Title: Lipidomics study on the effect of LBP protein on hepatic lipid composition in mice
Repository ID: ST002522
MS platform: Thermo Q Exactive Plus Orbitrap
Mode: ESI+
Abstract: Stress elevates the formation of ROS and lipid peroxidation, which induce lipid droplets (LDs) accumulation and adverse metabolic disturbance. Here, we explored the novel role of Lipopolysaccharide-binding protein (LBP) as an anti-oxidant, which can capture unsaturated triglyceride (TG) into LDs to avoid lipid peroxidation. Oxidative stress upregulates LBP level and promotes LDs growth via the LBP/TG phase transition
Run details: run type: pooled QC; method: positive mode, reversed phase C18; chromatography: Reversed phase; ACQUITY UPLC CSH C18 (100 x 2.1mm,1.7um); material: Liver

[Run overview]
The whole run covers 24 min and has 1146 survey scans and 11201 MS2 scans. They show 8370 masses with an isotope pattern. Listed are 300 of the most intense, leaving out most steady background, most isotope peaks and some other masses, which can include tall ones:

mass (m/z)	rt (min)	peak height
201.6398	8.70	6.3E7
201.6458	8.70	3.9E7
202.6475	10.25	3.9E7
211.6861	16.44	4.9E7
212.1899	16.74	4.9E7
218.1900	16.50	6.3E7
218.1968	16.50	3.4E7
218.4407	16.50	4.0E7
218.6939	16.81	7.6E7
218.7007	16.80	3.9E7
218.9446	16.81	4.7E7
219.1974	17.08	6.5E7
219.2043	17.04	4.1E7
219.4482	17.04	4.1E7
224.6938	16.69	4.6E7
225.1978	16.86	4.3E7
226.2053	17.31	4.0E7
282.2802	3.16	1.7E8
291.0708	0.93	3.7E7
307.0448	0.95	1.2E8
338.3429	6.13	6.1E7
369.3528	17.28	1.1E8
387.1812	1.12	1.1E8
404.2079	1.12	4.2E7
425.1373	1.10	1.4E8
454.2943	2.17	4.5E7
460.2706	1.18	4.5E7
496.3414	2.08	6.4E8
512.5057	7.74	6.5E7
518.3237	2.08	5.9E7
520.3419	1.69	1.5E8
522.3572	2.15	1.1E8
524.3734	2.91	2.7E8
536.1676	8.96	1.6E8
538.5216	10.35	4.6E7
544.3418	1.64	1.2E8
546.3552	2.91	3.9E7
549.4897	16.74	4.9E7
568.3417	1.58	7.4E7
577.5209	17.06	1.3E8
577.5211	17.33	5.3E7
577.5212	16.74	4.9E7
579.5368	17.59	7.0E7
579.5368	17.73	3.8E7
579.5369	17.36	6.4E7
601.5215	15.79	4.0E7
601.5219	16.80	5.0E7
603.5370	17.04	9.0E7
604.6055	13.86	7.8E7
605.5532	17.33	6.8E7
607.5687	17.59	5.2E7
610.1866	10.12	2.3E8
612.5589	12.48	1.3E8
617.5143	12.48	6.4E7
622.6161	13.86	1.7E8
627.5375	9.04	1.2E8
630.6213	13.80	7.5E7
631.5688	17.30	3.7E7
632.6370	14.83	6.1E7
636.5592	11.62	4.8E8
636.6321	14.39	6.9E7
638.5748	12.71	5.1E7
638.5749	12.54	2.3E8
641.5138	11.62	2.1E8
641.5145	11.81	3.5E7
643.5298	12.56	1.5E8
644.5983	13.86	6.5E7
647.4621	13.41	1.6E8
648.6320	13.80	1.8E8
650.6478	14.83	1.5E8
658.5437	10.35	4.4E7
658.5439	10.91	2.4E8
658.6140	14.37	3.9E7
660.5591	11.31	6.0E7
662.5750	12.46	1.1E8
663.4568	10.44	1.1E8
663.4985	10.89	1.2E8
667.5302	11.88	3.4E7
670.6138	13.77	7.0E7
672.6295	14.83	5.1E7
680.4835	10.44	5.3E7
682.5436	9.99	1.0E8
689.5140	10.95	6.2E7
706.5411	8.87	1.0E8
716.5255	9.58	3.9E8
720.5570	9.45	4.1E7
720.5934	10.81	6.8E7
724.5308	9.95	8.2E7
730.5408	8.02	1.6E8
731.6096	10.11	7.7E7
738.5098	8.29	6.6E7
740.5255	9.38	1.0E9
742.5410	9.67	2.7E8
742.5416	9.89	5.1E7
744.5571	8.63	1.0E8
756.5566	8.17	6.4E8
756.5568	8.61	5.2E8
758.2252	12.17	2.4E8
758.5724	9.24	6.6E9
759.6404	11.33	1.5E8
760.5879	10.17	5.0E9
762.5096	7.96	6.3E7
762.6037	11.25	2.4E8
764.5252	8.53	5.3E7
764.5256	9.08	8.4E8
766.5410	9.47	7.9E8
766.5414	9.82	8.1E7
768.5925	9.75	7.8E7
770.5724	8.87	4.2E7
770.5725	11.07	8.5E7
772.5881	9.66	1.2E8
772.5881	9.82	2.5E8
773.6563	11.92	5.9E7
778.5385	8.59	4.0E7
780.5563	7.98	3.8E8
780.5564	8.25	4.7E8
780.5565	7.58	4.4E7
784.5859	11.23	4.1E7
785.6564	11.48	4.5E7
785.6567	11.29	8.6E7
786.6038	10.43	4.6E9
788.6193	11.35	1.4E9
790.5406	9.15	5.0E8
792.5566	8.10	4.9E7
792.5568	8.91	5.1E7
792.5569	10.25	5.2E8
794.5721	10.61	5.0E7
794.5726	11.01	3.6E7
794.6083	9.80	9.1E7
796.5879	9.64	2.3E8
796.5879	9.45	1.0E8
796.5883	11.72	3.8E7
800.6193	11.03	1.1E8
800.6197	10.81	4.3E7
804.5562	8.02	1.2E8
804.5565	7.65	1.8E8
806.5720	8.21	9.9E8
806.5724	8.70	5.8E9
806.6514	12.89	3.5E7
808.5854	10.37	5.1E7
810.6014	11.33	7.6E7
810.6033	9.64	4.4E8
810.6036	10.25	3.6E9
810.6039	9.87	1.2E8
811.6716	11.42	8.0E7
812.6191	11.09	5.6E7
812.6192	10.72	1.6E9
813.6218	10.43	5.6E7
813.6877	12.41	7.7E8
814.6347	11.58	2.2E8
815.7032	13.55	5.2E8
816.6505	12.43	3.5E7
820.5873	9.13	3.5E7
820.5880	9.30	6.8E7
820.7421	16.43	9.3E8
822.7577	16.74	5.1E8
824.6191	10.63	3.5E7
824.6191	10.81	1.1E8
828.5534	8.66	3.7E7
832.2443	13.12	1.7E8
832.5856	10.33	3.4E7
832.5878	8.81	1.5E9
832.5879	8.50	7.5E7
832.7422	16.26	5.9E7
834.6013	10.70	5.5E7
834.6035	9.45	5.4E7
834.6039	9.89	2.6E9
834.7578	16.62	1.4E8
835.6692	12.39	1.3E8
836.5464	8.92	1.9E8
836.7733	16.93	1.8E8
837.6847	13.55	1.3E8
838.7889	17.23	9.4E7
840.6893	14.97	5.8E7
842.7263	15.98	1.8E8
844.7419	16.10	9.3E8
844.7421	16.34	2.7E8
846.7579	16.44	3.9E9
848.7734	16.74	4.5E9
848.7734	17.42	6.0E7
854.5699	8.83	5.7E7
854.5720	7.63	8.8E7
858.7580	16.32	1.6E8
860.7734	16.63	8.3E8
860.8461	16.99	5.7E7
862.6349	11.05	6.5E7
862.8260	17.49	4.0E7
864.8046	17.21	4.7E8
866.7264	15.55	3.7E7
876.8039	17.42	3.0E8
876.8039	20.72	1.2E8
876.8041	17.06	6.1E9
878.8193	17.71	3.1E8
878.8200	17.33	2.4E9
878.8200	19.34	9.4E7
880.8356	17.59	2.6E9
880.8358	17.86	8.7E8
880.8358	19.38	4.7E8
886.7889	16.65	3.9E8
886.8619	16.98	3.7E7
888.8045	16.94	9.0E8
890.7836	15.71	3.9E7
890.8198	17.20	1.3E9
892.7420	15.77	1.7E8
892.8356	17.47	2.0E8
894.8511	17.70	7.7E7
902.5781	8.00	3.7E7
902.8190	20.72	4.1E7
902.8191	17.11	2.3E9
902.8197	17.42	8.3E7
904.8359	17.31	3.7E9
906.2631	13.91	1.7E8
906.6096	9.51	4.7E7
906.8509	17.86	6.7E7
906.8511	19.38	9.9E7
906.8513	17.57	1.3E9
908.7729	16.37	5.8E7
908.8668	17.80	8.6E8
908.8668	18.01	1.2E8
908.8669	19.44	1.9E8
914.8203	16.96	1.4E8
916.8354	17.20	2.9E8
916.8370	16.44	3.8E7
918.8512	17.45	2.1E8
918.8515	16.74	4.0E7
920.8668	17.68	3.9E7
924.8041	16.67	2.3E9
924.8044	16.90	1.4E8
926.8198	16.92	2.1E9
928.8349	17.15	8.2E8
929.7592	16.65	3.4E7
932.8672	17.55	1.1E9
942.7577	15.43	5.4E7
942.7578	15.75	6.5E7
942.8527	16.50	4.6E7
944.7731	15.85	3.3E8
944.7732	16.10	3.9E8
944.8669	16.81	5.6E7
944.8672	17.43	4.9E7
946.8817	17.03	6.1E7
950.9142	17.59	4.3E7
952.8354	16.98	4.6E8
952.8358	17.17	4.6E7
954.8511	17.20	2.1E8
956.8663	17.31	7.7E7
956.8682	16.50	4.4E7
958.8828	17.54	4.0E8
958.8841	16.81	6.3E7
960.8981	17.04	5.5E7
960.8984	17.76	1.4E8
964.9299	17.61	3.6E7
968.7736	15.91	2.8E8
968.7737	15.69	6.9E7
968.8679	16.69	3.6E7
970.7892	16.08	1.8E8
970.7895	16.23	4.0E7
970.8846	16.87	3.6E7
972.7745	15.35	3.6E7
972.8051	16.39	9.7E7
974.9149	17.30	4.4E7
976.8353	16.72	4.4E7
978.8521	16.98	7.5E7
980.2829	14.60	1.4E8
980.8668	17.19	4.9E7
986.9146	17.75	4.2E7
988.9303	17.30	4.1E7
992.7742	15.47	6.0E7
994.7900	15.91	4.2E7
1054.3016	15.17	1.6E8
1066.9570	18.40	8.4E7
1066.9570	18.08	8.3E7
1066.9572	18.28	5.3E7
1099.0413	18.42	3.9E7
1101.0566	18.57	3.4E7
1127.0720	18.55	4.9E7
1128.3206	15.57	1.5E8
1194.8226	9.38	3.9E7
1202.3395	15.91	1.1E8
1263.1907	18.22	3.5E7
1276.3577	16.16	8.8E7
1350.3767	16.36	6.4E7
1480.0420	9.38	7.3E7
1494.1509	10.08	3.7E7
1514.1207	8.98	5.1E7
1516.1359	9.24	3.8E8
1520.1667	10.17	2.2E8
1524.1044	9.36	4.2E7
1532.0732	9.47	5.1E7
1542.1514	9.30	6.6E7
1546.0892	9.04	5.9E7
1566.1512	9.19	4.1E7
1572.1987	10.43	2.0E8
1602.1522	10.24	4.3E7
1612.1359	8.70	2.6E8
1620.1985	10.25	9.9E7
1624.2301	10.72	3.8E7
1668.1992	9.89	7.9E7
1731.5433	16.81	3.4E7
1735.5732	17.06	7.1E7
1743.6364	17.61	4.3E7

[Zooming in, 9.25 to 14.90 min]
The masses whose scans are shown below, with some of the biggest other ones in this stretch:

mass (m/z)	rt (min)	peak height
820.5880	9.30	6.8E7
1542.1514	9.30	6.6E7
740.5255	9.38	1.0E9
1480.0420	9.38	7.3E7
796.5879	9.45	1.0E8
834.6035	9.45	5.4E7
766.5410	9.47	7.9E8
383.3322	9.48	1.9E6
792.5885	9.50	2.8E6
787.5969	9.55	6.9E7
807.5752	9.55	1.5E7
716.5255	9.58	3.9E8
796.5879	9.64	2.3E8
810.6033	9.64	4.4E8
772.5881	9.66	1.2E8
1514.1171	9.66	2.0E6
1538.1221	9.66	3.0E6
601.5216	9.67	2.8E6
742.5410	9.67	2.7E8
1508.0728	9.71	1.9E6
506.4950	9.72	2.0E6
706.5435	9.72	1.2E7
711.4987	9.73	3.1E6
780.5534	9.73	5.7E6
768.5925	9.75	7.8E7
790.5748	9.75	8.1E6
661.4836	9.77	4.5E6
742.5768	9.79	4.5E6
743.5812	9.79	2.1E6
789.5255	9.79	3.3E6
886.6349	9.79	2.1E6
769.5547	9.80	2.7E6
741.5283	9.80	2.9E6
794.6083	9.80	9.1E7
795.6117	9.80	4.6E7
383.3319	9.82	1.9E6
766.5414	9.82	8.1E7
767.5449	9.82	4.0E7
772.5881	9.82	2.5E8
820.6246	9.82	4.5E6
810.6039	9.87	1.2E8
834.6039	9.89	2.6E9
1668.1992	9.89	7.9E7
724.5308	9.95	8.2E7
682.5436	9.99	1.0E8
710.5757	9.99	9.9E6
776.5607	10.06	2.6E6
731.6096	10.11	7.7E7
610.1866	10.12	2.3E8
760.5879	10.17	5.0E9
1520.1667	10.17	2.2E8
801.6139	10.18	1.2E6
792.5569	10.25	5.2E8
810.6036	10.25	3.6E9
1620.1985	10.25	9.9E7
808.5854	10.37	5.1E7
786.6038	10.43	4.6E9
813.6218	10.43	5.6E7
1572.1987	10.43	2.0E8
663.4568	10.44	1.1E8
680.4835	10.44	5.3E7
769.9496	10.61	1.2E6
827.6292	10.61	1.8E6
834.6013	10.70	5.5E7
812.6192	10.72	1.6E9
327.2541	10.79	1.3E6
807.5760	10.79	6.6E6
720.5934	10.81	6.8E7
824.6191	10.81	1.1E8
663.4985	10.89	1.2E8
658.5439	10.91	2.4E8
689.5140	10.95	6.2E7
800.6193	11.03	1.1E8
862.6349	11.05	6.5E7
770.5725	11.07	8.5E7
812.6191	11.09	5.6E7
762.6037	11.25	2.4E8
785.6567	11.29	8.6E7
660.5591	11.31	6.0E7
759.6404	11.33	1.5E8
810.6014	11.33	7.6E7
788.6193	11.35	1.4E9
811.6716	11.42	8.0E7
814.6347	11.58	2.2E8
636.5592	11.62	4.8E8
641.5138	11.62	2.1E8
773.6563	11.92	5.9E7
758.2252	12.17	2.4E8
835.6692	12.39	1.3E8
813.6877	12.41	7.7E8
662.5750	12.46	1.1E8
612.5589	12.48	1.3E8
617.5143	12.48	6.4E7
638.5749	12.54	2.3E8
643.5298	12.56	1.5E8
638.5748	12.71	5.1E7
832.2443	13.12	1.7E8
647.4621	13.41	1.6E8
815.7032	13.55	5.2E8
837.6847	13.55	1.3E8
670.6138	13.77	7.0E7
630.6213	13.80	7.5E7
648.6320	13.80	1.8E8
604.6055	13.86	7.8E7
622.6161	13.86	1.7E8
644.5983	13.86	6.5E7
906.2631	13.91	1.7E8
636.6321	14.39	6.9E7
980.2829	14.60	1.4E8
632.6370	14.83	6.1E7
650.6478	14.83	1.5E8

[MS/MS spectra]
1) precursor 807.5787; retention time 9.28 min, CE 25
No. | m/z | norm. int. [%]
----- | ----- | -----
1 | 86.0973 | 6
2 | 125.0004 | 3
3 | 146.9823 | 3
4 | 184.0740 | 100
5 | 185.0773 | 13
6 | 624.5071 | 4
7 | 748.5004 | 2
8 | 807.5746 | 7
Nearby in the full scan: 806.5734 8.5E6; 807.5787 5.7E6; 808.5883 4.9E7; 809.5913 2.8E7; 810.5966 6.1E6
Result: Probably PC 38:6, C46H80NO8P, as [M+H]+. What was isolated is the M+1 isotope of that ion. (p = 0.88)

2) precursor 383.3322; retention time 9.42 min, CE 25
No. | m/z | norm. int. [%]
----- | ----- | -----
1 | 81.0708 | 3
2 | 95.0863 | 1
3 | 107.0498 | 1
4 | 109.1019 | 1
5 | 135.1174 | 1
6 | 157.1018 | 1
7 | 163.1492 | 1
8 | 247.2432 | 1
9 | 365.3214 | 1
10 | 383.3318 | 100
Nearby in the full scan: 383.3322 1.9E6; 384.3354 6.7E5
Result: [M+H]+ of C27H42O; best candidate, uncertain: 3,5-cholestadien-7-one, CC(C)CCCC(C)C1CCC2C3C(=O)C=C4C=CCCC4(C)C3CCC12C. (p = 0.51). Class: Steroids and steroid derivatives.
Peak assignments:
- 81.0708: C6H9+
- 95.0863: C7H11+
- 107.0498: C7H7O+
- 109.1019: C8H13+
- 135.1174: C10H15+
- 157.1018: C12H13+
- 163.1492: C12H19+
- 247.2432: C18H31+ (loss of C9H12O)
- 383.3318: C27H43O+ (precursor)
Possible structures (probability):
- 3,5-cholestadien-7-one, CC(C)CCCC(C)C1CCC2C3C(=O)C=C4C=CCCC4(C)C3CCC12C as [M+H]+, p=0.51
- CC(C)CCCC(C)C1CCC2C3=CC=C4CC(=O)CCC4(C)C3CCC21C as [M+H]+, p=0.13
- 7-Oxocholesterol, CC(C)CCCC(C)C1CCC2C3C(=O)C=C4CC(O)CCC4(C)C3CCC12C as [M+H-H2O]+, p=0.04
- CC(C)CCCC(C)C1CCC2C3C(C=O)=C4C=CCCC4(C)C3CCC12C as [M+H]+, p=0.04
- other, p=0.28

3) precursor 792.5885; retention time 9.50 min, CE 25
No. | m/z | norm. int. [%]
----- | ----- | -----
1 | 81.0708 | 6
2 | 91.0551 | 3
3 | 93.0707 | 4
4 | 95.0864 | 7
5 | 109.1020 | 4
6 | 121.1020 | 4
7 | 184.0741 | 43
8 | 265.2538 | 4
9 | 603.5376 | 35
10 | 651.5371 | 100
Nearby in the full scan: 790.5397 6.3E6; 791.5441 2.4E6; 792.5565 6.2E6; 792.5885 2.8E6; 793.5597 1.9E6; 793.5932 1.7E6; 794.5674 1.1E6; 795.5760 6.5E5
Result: Low-mass fragments fit 95.0864 C7H11+, 81.0708 C6H9+. No confident formula. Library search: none. The spectrum may be mixed.

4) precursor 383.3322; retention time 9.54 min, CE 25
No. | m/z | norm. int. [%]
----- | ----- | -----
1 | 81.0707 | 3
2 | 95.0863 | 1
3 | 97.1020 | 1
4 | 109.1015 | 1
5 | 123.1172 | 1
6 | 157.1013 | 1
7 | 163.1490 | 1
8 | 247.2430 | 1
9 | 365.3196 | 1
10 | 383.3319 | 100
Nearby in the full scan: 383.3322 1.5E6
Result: [M+H]+ of C27H42O; best candidate, uncertain: 3,5-cholestadien-7-one, CC(C)CCCC(C)C1CCC2C3C(=O)C=C4C=CCCC4(C)C3CCC12C. (p = 0.51). Class: Steroids and steroid derivatives.
Peak assignments:
- 81.0707: C6H9+
- 95.0863: C7H11+
- 97.1020: C7H13+
- 109.1015: C8H13+
- 123.1172: C9H15+
- 163.1490: C12H19+
- 247.2430: C18H31+ (loss of C9H12O)
- 383.3319: C27H43O+ (precursor)
Possible structures (probability):
- 3,5-cholestadien-7-one, CC(C)CCCC(C)C1CCC2C3C(=O)C=C4C=CCCC4(C)C3CCC12C as [M+H]+, p=0.51
- CC(C)CCCC(C)C1CCC2C3=CC=C4CC(=O)CCC4(C)C3CCC21C as [M+H]+, p=0.13
- 7-Oxocholesterol, CC(C)CCCC(C)C1CCC2C3C(=O)C=C4CC(O)CCC4(C)C3CCC12C as [M+H-H2O]+, p=0.04
- CC(C)CCCC(C)C1CCC2C3C(C=O)=C4C=CCCC4(C)C3CCC12C as [M+H]+, p=0.04
- other, p=0.28

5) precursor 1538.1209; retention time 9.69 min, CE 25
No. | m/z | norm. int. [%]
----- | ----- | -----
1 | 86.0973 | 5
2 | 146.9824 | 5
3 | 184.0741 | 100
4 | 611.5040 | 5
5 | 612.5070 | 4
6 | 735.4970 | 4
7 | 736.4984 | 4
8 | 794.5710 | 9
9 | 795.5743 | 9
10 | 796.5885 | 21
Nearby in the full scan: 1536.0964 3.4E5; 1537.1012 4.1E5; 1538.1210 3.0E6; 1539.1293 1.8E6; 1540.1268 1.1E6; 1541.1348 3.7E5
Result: [2M+Na]+ of PC 34:2, C42H80NO8P. This ion alone may not settle the call. (p = 0.92).
Peak assignments:
- 86.0973: C5H12N+
- 146.9824: C2H5NaO4P+

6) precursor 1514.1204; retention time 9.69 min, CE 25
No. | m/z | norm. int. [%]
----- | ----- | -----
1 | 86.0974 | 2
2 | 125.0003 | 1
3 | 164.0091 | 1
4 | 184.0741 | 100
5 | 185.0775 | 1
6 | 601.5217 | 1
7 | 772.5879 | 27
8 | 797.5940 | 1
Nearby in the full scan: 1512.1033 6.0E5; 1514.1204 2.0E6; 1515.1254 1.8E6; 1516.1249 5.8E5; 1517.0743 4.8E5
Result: [2M+Na]+ of PC 33:1, C41H80NO8P. This ion alone may not settle the call. (p = 0.91)

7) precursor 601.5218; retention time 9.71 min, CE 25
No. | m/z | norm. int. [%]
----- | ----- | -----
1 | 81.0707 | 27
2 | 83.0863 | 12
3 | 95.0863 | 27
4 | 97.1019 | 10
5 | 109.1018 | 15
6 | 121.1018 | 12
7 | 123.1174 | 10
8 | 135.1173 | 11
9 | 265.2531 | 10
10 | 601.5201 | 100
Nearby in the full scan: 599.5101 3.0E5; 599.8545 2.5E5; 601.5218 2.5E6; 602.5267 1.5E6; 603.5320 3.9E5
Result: Low-mass fragments fit 135.1173 C10H15+, 123.1174 C9H15+, 121.1018 C9H13+, 109.1018 C8H13+, 97.1019 C7H13+, 95.0863 C7H11+, 83.0863 C6H11+, 81.0707 C6H9+. No confident formula. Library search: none.

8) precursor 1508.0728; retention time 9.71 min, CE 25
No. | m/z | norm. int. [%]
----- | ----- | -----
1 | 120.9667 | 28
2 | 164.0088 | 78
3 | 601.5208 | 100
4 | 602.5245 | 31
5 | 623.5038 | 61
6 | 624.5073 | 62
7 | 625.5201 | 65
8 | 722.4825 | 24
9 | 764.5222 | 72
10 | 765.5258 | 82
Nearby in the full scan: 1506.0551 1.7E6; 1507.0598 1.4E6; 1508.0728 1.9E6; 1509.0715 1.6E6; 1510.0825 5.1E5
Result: Tentative composition C84H153N2O16P2+. This ion alone may not settle the call. Some main peaks are unassigned, so the spectrum may be mixed.

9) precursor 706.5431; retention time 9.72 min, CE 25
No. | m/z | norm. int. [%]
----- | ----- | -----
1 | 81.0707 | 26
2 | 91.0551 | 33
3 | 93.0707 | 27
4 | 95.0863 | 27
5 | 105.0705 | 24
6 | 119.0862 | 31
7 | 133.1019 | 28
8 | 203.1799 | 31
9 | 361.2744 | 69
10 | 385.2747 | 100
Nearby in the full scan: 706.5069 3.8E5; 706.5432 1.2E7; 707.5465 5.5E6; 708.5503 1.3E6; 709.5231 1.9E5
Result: Composition C45H72NO5+; not identified further. (p = 0.99). Class: Glycerolipids.
Peak assignments:
- 81.0707: C6H9+
- 91.0551: C7H7+
- 93.0707: C7H9+
- 95.0863: C7H11+
- 105.0705: C8H9+
- 119.0862: C9H11+
- 133.1019: C10H13+

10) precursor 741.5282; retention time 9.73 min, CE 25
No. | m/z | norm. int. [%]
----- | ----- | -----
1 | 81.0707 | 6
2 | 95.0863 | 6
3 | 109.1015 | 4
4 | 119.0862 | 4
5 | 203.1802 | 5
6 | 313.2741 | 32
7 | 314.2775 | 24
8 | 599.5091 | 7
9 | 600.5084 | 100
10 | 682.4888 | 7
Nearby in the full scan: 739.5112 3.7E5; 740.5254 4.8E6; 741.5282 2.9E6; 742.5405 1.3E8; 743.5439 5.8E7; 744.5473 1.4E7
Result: Composition C41H75NO8P+; not identified further. (p = 0.96) Class: Glycerophospholipids. What was isolated is the M+1 isotope of that ion.

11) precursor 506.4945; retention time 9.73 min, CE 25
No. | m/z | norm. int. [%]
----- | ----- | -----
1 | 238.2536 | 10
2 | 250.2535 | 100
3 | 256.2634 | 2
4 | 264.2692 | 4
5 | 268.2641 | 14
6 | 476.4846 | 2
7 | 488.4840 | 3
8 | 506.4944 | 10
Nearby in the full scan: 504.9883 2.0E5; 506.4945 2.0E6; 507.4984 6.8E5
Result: Tentative composition C33H64NO2+. This ion alone may not settle the call.

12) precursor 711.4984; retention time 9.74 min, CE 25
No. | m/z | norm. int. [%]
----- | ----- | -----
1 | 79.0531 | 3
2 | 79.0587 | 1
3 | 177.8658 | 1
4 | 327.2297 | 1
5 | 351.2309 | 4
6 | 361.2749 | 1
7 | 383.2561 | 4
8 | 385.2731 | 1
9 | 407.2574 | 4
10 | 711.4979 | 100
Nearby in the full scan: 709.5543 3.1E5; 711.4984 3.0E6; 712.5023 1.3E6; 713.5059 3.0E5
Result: C45H68NaO5+; most likely C45H68O5 as [M+Na]+. No structure assigned. (p = 0.74).
Peak assignments:
- 351.2309: C22H32NaO2+
- 361.2749: C21H38NaO3+
- 385.2731: C23H38NaO3+
- 407.2574: C25H36NaO3+
- 711.4979: C45H68NaO5+ (precursor)

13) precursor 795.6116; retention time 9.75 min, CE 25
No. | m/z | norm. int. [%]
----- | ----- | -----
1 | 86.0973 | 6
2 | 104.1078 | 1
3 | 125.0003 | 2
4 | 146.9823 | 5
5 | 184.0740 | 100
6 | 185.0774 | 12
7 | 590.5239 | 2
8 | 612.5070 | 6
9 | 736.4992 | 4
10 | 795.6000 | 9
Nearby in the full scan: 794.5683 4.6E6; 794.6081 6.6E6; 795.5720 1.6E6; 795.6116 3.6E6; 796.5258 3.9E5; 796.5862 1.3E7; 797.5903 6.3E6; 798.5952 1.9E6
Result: Probably PC O-38:5, C46H84NO7P, as [M+H]+. What was isolated is the M+1 isotope of that ion. (p = 0.90)

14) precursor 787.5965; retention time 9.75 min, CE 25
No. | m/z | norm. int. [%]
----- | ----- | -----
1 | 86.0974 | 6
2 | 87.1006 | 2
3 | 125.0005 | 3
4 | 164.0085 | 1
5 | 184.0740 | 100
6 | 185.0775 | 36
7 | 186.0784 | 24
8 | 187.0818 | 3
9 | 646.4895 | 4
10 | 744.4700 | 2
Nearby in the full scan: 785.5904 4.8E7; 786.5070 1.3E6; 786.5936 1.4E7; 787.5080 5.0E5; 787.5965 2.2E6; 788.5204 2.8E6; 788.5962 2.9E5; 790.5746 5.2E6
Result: Tentative composition C43H84N2O8P+. This ion alone may not settle the call. (p = 0.61).
Peak assignments:
- 86.0974: C5H12N+
- 184.0740: C5H15NO4P+
- 186.0784: C8H12NO4+

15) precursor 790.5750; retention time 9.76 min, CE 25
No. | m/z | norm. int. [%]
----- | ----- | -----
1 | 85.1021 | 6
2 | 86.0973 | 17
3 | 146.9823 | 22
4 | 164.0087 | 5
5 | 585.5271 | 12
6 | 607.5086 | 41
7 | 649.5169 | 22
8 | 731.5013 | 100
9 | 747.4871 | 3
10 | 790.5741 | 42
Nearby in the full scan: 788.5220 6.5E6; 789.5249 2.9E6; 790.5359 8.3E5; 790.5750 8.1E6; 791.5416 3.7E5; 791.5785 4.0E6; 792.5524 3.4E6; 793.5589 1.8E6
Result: Tentative composition C44H82NNaO7P+. (p = 0.63). Class: Glycerophospholipids.
Peak assignments:
- 85.1021: C6H13+
- 86.0973: C5H12N+
- 146.9823: C2H5NaO4P+
- 164.0087: C2H8NNaO4P+
- 731.5013: C41H73NaO7P+ (loss of C3H9N)
- 790.5741: C44H82NNaO7P+ (precursor)

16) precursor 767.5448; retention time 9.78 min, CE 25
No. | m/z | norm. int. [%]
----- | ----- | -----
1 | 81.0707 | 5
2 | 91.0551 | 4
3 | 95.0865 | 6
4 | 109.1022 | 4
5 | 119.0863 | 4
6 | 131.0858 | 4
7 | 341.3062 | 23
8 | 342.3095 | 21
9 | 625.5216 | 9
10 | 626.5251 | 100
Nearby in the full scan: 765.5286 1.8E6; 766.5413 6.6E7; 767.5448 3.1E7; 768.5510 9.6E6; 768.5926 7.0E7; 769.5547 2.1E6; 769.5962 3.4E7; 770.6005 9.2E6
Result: Tentative composition C43H77NO8P+. (p = 0.85) Class: Glycerophospholipids. What was isolated is the M+1 isotope of that ion.

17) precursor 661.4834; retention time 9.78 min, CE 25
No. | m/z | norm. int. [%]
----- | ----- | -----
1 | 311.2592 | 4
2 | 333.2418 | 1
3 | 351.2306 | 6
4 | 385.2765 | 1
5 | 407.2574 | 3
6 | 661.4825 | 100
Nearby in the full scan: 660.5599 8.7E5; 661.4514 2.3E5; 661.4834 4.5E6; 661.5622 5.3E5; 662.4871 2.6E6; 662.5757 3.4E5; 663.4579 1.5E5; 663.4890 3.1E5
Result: Composition C41H66NaO5+; not identified further. (p = 0.93). Class: Glycerolipids. This ion alone may not settle the call.
Peak assignments:
- 333.2418: C19H34NaO3+
- 385.2765: C25H37O3+
- 407.2574: C25H36NaO3+
- 661.4825: C41H66NaO5+ (precursor)

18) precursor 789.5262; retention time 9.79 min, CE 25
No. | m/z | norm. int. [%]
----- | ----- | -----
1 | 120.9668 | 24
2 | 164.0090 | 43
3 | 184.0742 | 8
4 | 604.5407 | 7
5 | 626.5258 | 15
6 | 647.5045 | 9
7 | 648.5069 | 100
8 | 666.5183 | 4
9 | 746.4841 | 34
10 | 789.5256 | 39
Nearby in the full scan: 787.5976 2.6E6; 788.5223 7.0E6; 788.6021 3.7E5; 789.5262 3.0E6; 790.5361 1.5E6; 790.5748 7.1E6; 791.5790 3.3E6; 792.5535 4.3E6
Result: Tentative composition C43H76NNaO8P+. (p = 0.82) Class: Glycerophospholipids. What was isolated is the M+1 isotope of that ion.

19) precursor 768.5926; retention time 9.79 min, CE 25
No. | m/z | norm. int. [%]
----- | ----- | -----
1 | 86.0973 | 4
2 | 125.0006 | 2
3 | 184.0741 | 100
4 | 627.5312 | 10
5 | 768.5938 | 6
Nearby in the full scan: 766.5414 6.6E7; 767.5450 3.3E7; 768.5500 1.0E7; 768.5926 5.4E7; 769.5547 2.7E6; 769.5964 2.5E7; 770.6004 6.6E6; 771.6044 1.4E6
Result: [M+H]+ of PC O-36:4, C44H82NO7P. (p = 0.98).
Peak assignments:
- 184.0741: C5H15NO4P+
- 768.5938: C44H83NO7P+ (precursor)

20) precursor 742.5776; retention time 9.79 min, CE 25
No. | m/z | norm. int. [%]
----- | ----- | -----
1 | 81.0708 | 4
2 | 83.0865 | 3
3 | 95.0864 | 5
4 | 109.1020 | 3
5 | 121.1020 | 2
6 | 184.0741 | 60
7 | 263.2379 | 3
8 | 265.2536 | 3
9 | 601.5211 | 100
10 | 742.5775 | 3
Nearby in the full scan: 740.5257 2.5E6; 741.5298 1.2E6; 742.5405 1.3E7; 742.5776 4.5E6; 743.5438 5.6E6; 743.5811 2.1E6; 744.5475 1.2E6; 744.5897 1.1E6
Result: Tentative composition C42H81NO7P+. The spectrum may be mixed.

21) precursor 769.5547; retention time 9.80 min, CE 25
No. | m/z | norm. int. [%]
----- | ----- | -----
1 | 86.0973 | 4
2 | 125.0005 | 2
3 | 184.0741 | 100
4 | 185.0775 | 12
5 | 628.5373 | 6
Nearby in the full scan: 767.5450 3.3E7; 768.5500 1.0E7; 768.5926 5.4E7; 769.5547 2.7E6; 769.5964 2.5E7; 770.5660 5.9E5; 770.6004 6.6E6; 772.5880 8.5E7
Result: Tentative composition C42H78N2O8P+. (p = 0.72) Class: Glycerophospholipids. The spectrum may be mixed.
Peak assignments:
- 86.0973: C5H12N+
- 184.0741: C5H15NO4P+
- 628.5373: C40H70NO4+ (loss of C2H8NO4P)

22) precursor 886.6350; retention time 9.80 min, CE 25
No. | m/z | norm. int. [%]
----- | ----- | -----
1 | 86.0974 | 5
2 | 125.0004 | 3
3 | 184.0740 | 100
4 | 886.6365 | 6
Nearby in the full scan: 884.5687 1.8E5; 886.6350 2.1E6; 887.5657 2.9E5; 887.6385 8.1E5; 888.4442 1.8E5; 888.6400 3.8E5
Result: C52H89NO8P+; most likely C52H88NO8P as [M+H]+. No structure assigned. (p = 0.88). Class: Glycerophospholipids.
Peak assignments:
- 86.0974: C5H12N+
- 184.0740: C5H15NO4P+
- 886.6365: C52H89NO8P+ (precursor)

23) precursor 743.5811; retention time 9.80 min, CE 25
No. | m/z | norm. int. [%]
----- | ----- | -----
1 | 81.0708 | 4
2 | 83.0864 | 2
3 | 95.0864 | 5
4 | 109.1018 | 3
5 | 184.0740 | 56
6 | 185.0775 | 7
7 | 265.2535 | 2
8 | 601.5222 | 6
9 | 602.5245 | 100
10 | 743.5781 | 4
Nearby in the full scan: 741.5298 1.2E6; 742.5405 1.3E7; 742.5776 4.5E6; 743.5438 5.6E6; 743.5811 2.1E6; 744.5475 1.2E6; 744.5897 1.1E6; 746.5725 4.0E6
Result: Probably PC O-34:3, C42H80NO7P, as [M+H]+. What was isolated is the M+1 isotope of that ion. (p = 0.82) The spectrum may be mixed.

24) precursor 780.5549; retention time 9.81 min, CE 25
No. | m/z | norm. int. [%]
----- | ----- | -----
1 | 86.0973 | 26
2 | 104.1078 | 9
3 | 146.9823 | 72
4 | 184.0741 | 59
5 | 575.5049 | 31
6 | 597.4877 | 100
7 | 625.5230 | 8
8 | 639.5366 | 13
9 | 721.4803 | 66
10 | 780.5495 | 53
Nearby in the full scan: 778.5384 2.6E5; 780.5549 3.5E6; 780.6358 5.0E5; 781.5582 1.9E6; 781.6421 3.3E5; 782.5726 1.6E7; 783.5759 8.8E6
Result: Mass differences fit C2H8NO4P to 639.5366. Low-mass fragments fit 104.1078 C5H14NO+, 86.0973 C5H12N+. No confident formula. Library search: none.

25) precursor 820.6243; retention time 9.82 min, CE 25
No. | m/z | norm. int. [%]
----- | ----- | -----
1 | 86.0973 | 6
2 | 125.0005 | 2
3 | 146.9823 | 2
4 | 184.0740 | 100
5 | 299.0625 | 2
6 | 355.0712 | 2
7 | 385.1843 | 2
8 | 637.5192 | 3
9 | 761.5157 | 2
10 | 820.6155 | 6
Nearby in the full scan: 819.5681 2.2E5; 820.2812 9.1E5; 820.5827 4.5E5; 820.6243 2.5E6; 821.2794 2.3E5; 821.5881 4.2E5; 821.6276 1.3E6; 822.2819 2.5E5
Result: C48H87NO7P+; most likely C48H86NO7P as [M+H]+. No structure assigned. (p = 0.90). Class: Glycerophospholipids.
Peak assignments:
- 86.0973: C5H12N+
- 184.0740: C5H15NO4P+

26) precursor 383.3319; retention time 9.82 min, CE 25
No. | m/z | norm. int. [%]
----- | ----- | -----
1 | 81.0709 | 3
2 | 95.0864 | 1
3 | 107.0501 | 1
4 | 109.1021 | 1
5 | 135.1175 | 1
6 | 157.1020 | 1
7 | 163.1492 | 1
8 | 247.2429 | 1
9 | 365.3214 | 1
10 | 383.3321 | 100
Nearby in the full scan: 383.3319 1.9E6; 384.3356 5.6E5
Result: [M+H]+ of C27H42O; best candidate, uncertain: 3,5-cholestadien-7-one, CC(C)CCCC(C)C1CCC2C3C(=O)C=C4C=CCCC4(C)C3CCC12C. (p = 0.51). Class: Steroids and steroid derivatives.
Peak assignments:
- 81.0709: C6H9+
- 95.0864: C7H11+
- 107.0501: C7H7O+
- 109.1021: C8H13+
- 135.1175: C10H15+
- 157.1020: C12H13+
- 163.1492: C12H19+
- 247.2429: C18H31+ (loss of C9H12O)
- 383.3321: C27H43O+ (precursor)
Possible structures (probability):
- 3,5-cholestadien-7-one, CC(C)CCCC(C)C1CCC2C3C(=O)C=C4C=CCCC4(C)C3CCC12C as [M+H]+, p=0.51
- CC(C)CCCC(C)C1CCC2C3=CC=C4CC(=O)CCC4(C)C3CCC21C as [M+H]+, p=0.13
- 7-Oxocholesterol, CC(C)CCCC(C)C1CCC2C3C(=O)C=C4CC(O)CCC4(C)C3CCC12C as [M+H-H2O]+, p=0.04
- CC(C)CCCC(C)C1CCC2C3C(C=O)=C4C=CCCC4(C)C3CCC12C as [M+H]+, p=0.04
- other, p=0.28

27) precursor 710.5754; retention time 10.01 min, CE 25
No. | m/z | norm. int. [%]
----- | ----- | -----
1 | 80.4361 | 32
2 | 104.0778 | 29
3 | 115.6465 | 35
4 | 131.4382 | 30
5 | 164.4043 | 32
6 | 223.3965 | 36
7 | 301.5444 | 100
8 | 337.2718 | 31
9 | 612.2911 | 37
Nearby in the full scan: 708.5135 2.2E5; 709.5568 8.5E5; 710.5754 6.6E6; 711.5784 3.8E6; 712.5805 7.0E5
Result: Tentative composition C45H76NO5+. Some main peaks are unassigned, so the spectrum may be mixed.

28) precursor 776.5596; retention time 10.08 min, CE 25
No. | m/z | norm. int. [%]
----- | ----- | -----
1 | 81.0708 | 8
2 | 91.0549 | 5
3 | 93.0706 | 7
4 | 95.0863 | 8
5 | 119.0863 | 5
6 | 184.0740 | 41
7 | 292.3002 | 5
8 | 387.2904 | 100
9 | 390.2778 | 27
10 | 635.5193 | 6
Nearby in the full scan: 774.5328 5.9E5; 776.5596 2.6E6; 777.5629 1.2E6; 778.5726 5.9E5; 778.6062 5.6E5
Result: Composition C45H79NO7P+; not identified further.

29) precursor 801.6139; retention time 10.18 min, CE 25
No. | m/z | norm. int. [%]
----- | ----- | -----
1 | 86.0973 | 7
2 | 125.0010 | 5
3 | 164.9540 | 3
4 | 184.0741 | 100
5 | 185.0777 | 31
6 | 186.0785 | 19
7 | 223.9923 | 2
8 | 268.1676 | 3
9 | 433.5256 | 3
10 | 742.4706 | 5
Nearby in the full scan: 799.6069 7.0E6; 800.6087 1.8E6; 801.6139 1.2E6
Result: Tentative composition C42H87N2NaO8P+. This ion alone may not settle the call. (p = 0.88).
Peak assignments:
- 86.0973: C5H12N+

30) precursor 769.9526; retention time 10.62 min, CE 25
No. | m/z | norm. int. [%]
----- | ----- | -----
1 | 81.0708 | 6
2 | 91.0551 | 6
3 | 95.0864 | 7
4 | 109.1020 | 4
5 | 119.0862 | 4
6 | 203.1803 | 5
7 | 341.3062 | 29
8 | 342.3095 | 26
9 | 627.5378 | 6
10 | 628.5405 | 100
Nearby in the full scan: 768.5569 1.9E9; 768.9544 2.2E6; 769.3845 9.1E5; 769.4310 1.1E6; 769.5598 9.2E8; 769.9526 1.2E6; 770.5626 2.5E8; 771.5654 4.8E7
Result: Low-mass fragments fit 95.0864 C7H11+, 91.0551 C7H7+, 81.0708 C6H9+. No confident formula. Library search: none. The spectrum may be mixed.

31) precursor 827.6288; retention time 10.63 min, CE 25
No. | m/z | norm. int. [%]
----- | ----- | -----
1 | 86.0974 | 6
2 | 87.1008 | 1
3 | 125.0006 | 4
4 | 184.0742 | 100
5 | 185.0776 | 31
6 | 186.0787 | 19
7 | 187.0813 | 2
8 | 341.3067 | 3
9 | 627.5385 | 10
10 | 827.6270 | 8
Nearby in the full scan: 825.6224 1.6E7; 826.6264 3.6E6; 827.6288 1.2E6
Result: Tentative composition C46H88N2O8P+. (p = 0.52).
Peak assignments:
- 86.0974: C5H12N+
- 184.0742: C5H15NO4P+
- 827.6270: C46H88N2O8P+ (precursor)

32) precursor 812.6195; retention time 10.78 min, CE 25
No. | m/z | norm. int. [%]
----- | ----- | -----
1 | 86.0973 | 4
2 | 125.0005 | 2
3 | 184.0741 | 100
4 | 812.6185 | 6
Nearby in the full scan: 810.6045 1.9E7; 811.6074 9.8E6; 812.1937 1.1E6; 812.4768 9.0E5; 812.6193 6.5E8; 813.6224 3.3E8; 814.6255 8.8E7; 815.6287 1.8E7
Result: [M+H]+ of PC 38:3, C46H86NO8P. (p = 0.96).
Peak assignments:
- 86.0973: C5H12N+
- 184.0741: C5H15NO4P+
- 812.6185: C46H87NO8P+ (precursor)

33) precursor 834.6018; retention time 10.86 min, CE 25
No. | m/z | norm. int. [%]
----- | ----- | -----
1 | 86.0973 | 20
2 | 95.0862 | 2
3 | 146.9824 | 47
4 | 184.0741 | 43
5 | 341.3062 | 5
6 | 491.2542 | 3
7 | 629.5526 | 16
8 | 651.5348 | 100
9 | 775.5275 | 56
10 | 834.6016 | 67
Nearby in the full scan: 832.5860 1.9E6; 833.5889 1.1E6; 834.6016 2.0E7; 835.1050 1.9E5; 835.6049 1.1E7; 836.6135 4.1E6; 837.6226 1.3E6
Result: Comes out with scan 32, and together they fit one molecule, C46H86NO8P, as [M+H]+ there and [M+Na]+ here. So this ion is probably C46H86NNaO8P+.
Peak assignments:
- 86.0973: C5H12N+
- 146.9824: C2H5NaO4P+
- 834.6016: C46H86NNaO8P+ (precursor)

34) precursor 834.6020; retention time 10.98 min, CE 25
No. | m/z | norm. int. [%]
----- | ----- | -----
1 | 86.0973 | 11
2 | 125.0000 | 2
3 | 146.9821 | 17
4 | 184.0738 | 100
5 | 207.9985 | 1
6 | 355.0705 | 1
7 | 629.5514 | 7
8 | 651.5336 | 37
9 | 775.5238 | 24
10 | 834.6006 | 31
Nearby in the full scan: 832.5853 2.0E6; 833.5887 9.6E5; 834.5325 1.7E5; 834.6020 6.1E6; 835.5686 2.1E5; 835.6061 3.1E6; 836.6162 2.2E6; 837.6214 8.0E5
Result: Comes out with scan 32, and together they fit one molecule, C46H86NO8P, as [M+H]+ there and [M+Na]+ here. Without that clue: Probably PC 40:6, C48H84NO8P, as [M+H]+. This scan alone may not settle the call. (p = 0.90).
Peak assignments:
- 86.0973: C5H12N+
- 184.0738: C5H15NO4P+
- 834.6006: C48H85NO8P+ (precursor)

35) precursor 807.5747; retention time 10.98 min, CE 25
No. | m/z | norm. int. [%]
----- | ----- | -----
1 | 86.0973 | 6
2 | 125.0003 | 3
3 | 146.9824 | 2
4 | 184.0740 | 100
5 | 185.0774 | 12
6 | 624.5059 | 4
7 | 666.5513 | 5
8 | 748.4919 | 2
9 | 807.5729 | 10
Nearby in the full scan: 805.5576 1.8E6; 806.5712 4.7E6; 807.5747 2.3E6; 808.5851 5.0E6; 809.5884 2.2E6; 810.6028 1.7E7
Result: Probably PC 38:6, C46H80NO8P, as [M+H]+. What was isolated is the M+1 isotope of that ion. (p = 0.88)

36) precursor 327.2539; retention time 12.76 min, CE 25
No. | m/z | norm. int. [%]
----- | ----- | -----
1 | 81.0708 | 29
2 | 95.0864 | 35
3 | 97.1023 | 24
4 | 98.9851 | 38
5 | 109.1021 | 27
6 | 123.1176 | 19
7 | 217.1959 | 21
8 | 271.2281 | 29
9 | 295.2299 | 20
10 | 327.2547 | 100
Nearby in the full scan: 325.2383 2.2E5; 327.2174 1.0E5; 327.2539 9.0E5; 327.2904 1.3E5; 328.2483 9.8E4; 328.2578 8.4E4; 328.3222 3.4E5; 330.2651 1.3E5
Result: Composition C19H35O4+; not identified further. This scan alone may not settle the call. (p = 0.95).
Peak assignments:
- 81.0708: C6H9+
- 95.0864: C7H11+
- 97.1023: C7H13+
- 109.1021: C8H13+
- 123.1176: C9H15+
- 217.1959: C16H25+
- 271.2281: C16H31O3+ (loss of C3H4O)
- 295.2299: C18H31O3+ (loss of CH4O)
- 327.2547: C19H35O4+ (precursor)

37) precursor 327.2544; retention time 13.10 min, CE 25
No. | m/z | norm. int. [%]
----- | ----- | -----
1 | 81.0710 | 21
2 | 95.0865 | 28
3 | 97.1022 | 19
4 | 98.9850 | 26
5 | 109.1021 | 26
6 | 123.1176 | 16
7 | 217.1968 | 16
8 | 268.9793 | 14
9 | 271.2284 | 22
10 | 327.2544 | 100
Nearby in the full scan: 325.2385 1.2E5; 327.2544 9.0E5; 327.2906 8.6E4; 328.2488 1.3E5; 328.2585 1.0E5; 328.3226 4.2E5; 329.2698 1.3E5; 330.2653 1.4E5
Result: Composition C19H35O4+; not identified further. This scan alone may not settle the call. (p = 0.95).
Peak assignments:
- 81.0710: C6H9+
- 95.0865: C7H11+
- 97.1022: C7H13+
- 109.1021: C8H13+
- 123.1176: C9H15+
- 217.1968: C16H25+
- 271.2284: C16H31O3+ (loss of C3H4O)
- 327.2544: C19H35O4+ (precursor)

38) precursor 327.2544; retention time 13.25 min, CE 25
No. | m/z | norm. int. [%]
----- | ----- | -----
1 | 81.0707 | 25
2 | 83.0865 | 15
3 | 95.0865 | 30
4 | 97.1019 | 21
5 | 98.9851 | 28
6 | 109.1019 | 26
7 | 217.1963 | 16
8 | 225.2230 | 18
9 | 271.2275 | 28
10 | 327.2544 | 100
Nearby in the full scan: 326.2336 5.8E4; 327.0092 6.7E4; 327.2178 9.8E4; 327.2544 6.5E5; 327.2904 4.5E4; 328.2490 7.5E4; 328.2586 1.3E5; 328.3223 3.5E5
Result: Composition C19H35O4+; not identified further. This scan alone may not settle the call. (p = 0.95).
Peak assignments:
- 81.0707: C6H9+
- 83.0865: C6H11+
- 95.0865: C7H11+
- 97.1019: C7H13+
- 109.1019: C8H13+
- 217.1963: C16H25+
- 225.2230: C15H29O+ (loss of C4H6O3)
- 327.2544: C19H35O4+ (precursor)

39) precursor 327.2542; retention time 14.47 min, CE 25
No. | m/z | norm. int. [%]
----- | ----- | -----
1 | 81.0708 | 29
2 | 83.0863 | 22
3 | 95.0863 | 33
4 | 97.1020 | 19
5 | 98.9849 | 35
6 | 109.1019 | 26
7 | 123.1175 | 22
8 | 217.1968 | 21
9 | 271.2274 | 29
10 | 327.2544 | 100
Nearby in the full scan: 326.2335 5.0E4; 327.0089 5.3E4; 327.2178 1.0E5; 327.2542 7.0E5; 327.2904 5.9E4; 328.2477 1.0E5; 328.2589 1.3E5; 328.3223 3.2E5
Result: Composition C19H35O4+; not identified further. This scan alone may not settle the call. (p = 0.95).
Peak assignments:
- 81.0708: C6H9+
- 83.0863: C6H11+
- 95.0863: C7H11+
- 97.1020: C7H13+
- 109.1019: C8H13+
- 123.1175: C9H15+
- 217.1968: C16H25+
- 327.2544: C19H35O4+ (precursor)

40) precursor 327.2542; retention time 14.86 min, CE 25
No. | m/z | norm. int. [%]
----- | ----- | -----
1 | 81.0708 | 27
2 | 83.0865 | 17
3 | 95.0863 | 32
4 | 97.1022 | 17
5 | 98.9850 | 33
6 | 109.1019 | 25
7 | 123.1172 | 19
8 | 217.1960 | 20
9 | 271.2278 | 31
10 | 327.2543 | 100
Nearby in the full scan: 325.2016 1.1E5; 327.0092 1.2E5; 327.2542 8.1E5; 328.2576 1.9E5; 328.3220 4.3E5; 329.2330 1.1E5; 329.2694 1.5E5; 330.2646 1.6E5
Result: Composition C19H35O4+; not identified further. This scan alone may not settle the call. (p = 0.95).
Peak assignments:
- 81.0708: C6H9+
- 83.0865: C6H11+
- 95.0863: C7H11+
- 97.1022: C7H13+
- 109.1019: C8H13+
- 123.1172: C9H15+
- 217.1960: C16H25+
- 271.2278: C16H31O3+ (loss of C3H4O)
- 327.2543: C19H35O4+ (precursor)

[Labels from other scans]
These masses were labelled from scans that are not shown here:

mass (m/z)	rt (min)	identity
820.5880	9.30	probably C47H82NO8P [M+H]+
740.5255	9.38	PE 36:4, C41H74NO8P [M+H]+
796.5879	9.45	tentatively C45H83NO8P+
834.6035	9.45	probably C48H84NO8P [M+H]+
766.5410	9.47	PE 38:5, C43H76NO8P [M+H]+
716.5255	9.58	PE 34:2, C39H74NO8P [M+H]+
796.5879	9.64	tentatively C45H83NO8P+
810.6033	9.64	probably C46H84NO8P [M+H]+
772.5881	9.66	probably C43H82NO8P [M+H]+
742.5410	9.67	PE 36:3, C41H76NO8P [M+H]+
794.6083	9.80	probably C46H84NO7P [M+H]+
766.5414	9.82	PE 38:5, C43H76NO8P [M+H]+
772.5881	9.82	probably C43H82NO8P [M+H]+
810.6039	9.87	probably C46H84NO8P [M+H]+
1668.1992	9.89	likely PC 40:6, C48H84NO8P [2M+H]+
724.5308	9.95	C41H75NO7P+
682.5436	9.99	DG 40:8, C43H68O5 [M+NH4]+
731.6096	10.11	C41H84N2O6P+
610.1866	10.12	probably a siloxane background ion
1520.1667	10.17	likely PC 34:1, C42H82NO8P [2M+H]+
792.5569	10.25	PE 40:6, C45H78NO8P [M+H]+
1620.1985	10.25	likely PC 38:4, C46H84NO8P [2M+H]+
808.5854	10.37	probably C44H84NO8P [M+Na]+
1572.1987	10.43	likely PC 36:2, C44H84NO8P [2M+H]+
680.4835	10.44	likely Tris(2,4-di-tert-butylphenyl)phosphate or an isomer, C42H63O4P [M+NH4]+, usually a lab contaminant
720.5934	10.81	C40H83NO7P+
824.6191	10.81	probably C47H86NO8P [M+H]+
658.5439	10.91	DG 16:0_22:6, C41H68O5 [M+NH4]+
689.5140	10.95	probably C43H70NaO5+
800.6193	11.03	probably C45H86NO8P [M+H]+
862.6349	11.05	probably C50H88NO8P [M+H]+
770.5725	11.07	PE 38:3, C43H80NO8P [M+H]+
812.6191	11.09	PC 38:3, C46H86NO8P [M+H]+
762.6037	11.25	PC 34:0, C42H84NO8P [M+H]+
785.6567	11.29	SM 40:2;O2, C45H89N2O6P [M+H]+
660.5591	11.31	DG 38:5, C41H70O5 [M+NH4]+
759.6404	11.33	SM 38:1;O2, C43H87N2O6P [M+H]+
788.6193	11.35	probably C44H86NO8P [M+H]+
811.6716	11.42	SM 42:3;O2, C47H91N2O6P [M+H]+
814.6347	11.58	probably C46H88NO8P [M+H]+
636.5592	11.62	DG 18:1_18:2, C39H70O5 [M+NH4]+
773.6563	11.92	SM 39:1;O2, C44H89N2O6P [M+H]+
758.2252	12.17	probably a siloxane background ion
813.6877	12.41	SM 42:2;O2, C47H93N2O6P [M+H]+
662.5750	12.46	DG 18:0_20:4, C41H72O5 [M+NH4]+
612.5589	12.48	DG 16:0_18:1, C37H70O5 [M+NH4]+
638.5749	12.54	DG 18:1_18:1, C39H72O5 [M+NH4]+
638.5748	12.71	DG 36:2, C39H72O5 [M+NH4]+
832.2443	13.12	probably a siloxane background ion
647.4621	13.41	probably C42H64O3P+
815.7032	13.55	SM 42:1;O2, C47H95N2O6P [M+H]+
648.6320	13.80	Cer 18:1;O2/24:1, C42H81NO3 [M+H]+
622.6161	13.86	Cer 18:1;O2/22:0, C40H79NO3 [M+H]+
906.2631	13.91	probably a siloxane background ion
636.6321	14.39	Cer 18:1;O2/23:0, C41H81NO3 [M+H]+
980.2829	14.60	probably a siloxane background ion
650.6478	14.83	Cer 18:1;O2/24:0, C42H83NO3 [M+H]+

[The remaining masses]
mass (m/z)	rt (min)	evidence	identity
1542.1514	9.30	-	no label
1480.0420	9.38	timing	probably [2M+H]+ of the molecule that gives 740.5255 (PE 36:4)
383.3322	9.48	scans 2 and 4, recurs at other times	tentatively 3,5-cholestadien-7-one, C27H42O [M+H]+ (perhaps background, or a peak's tail)
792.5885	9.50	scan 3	no label
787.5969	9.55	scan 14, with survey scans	probably an isotope peak of 784.5881, and not the ion that its scan alone suggests
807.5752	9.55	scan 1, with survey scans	probably an isotope peak of 806.5717
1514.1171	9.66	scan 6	likely PC 33:1, C41H80NO8P [2M+Na]+
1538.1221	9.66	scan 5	likely PC 34:2, C42H80NO8P [2M+Na]+
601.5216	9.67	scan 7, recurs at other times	no label (perhaps background, or a peak's tail)
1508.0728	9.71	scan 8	tentatively C84H153N2O16P2+ (the spectrum may be mixed)
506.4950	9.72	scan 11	tentatively C33H64NO2+
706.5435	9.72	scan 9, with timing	probably [M+NH4]+ of the molecule that gives 711.4987 (C45H68O5)
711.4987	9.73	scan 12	probably C45H68O5 [M+Na]+
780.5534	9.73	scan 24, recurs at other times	no label (perhaps background, or a peak's tail)
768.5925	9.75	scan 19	PC O-36:4, C44H82NO7P [M+H]+
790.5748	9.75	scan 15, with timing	probably [M+Na]+ of the molecule that gives 768.5925 (PC O-36:4)
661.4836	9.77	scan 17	probably C41H66NaO5+
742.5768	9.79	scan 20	tentatively C42H81NO7P+ (the spectrum may be mixed)
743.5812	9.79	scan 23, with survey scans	probably an isotope peak of 742.5768
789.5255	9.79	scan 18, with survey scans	probably an isotope peak of 788.5220
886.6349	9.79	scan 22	probably C52H88NO8P [M+H]+
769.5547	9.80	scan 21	tentatively C42H78N2O8P+ (the spectrum may be mixed)
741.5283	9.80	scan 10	perhaps an isotope peak of C41H75NO8P+
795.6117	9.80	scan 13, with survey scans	probably an isotope peak of 794.6083
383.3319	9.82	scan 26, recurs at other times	tentatively 3,5-cholestadien-7-one, C27H42O [M+H]+ (perhaps background, or a peak's tail)
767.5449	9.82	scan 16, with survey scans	probably an isotope peak of 766.5414
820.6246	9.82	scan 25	probably C48H86NO7P [M+H]+
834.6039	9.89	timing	probably [M+H]+ of the molecule that gives 1668.1992 (likely PC 40:6)
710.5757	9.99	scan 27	tentatively C45H76NO5+ (the spectrum may be mixed)
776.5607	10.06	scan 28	probably C45H79NO7P+
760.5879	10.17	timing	probably [M+H]+ of the molecule that gives 1520.1667 (likely PC 34:1)
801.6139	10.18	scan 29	tentatively C42H87N2NaO8P+
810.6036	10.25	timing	probably [M+H]+ of the molecule that gives 1620.1985 (likely PC 38:4)
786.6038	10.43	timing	probably [M+H]+ of the molecule that gives 1572.1987 (likely PC 36:2)
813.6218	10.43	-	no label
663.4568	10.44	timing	probably [M+H]+ of the molecule that gives 680.4835 (likely Tris(2,4-di-tert-butylphenyl)phosphate or an isomer), usually a lab contaminant
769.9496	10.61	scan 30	no label
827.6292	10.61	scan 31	tentatively C46H88N2O8P+
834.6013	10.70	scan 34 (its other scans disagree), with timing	likely PC 40:6, C48H84NO8P [M+H]+, though it may just be [M+Na]+ of the molecule that gives 812.6192 (PC 38:3)
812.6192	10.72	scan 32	PC 38:3, C46H86NO8P [M+H]+
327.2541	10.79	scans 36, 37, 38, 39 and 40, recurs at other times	probably C19H35O4+ (perhaps background, or a peak's tail)
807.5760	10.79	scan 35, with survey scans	probably an isotope peak of 806.5729
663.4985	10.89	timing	probably [M+Na]+ of the molecule that gives 658.5439 (DG 16:0_22:6)
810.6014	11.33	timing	probably [M+Na]+ of the molecule that gives 788.6193 (C44H86NO8P)
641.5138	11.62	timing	probably [M+Na]+ of the molecule that gives 636.5592 (DG 18:1_18:2)
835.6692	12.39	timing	probably [M+Na]+ of the molecule that gives 813.6877 (SM 42:2;O2)
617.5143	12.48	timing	probably [M+Na]+ of the molecule that gives 612.5589 (DG 16:0_18:1)
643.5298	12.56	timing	probably [M+Na]+ of the molecule that gives 638.5749 (DG 18:1_18:1)
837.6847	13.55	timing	probably [M+Na]+ of the molecule that gives 815.7032 (SM 42:1;O2)
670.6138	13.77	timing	probably [M+Na]+ of the molecule that gives 648.6320 (Cer 18:1;O2/24:1)
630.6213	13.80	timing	probably [M+H-H2O]+ of the molecule that gives 648.6320 (Cer 18:1;O2/24:1)
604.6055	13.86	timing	probably [M+H-H2O]+ of the molecule that gives 622.6161 (Cer 18:1;O2/22:0)
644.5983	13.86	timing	probably [M+Na]+ of the molecule that gives 622.6161 (Cer 18:1;O2/22:0)
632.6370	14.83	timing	probably [M+H-H2O]+ of the molecule that gives 650.6478 (Cer 18:1;O2/24:0)

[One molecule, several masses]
- At 9.38 min, 2 masses probably come from one molecule, PE 36:4 (C41H74NO8P): 740.5255 [M+H]+ and 1480.0420 [2M+H]+.
- At 9.73 min, 2 masses probably come from one molecule, C45H68O5: 711.4987 [M+Na]+ and 706.5435 [M+NH4]+.
- At 9.75 min, 2 masses probably come from one molecule, PC O-36:4 (C44H82NO7P): 768.5925 [M+H]+ and 790.5748 [M+Na]+.
- At 9.89 min, 2 masses probably come from one molecule, likely PC 40:6 (C48H84NO8P): 1668.1992 [2M+H]+ and 834.6039 [M+H]+.
- At 10.17 min, 2 masses probably come from one molecule, likely PC 34:1 (C42H82NO8P): 1520.1667 [2M+H]+ and 760.5879 [M+H]+.
- At 10.25 min, 2 masses probably come from one molecule, likely PC 38:4 (C46H84NO8P): 1620.1985 [2M+H]+ and 810.6036 [M+H]+.
- At 10.43 min, 2 masses probably come from one molecule, likely PC 36:2 (C44H84NO8P): 1572.1987 [2M+H]+ and 786.6038 [M+H]+.
- At 10.44 min, 2 masses probably come from one molecule, likely Tris(2,4-di-tert-butylphenyl)phosphate or an isomer (C42H63O4P), usually a lab contaminant: 680.4835 [M+NH4]+ and 663.4568 [M+H]+.
- At 10.91 min, 2 masses probably come from one molecule, DG 16:0_22:6 (C41H68O5): 658.5439 [M+NH4]+ and 663.4985 [M+Na]+.
- At 11.35 min, 2 masses probably come from one molecule, C44H86NO8P: 788.6193 [M+H]+ and 810.6014 [M+Na]+.
- At 11.62 min, 2 masses probably come from one molecule, DG 18:1_18:2 (C39H70O5): 636.5592 [M+NH4]+ and 641.5138 [M+Na]+.
- At 12.41 min, 2 masses probably come from one molecule, SM 42:2;O2 (C47H93N2O6P): 813.6877 [M+H]+ and 835.6692 [M+Na]+.
- At 12.48 min, 2 masses probably come from one molecule, DG 16:0_18:1 (C37H70O5): 612.5589 [M+NH4]+ and 617.5143 [M+Na]+.
- At 12.54 min, 2 masses probably come from one molecule, DG 18:1_18:1 (C39H72O5): 638.5749 [M+NH4]+ and 643.5298 [M+Na]+.
- At 13.55 min, 2 masses probably come from one molecule, SM 42:1;O2 (C47H95N2O6P): 815.7032 [M+H]+ and 837.6847 [M+Na]+.
- At 13.80 min, 3 masses probably come from one molecule, Cer 18:1;O2/24:1 (C42H81NO3): 648.6320 [M+H]+, 670.6138 [M+Na]+ and 630.6213 [M+H-H2O]+.
- At 13.86 min, 3 masses probably come from one molecule, Cer 18:1;O2/22:0 (C40H79NO3): 622.6161 [M+H]+, 644.5983 [M+Na]+ and 604.6055 [M+H-H2O]+.
- At 14.83 min, 2 masses probably come from one molecule, Cer 18:1;O2/24:0 (C42H83NO3): 650.6478 [M+H]+ and 632.6370 [M+H-H2O]+.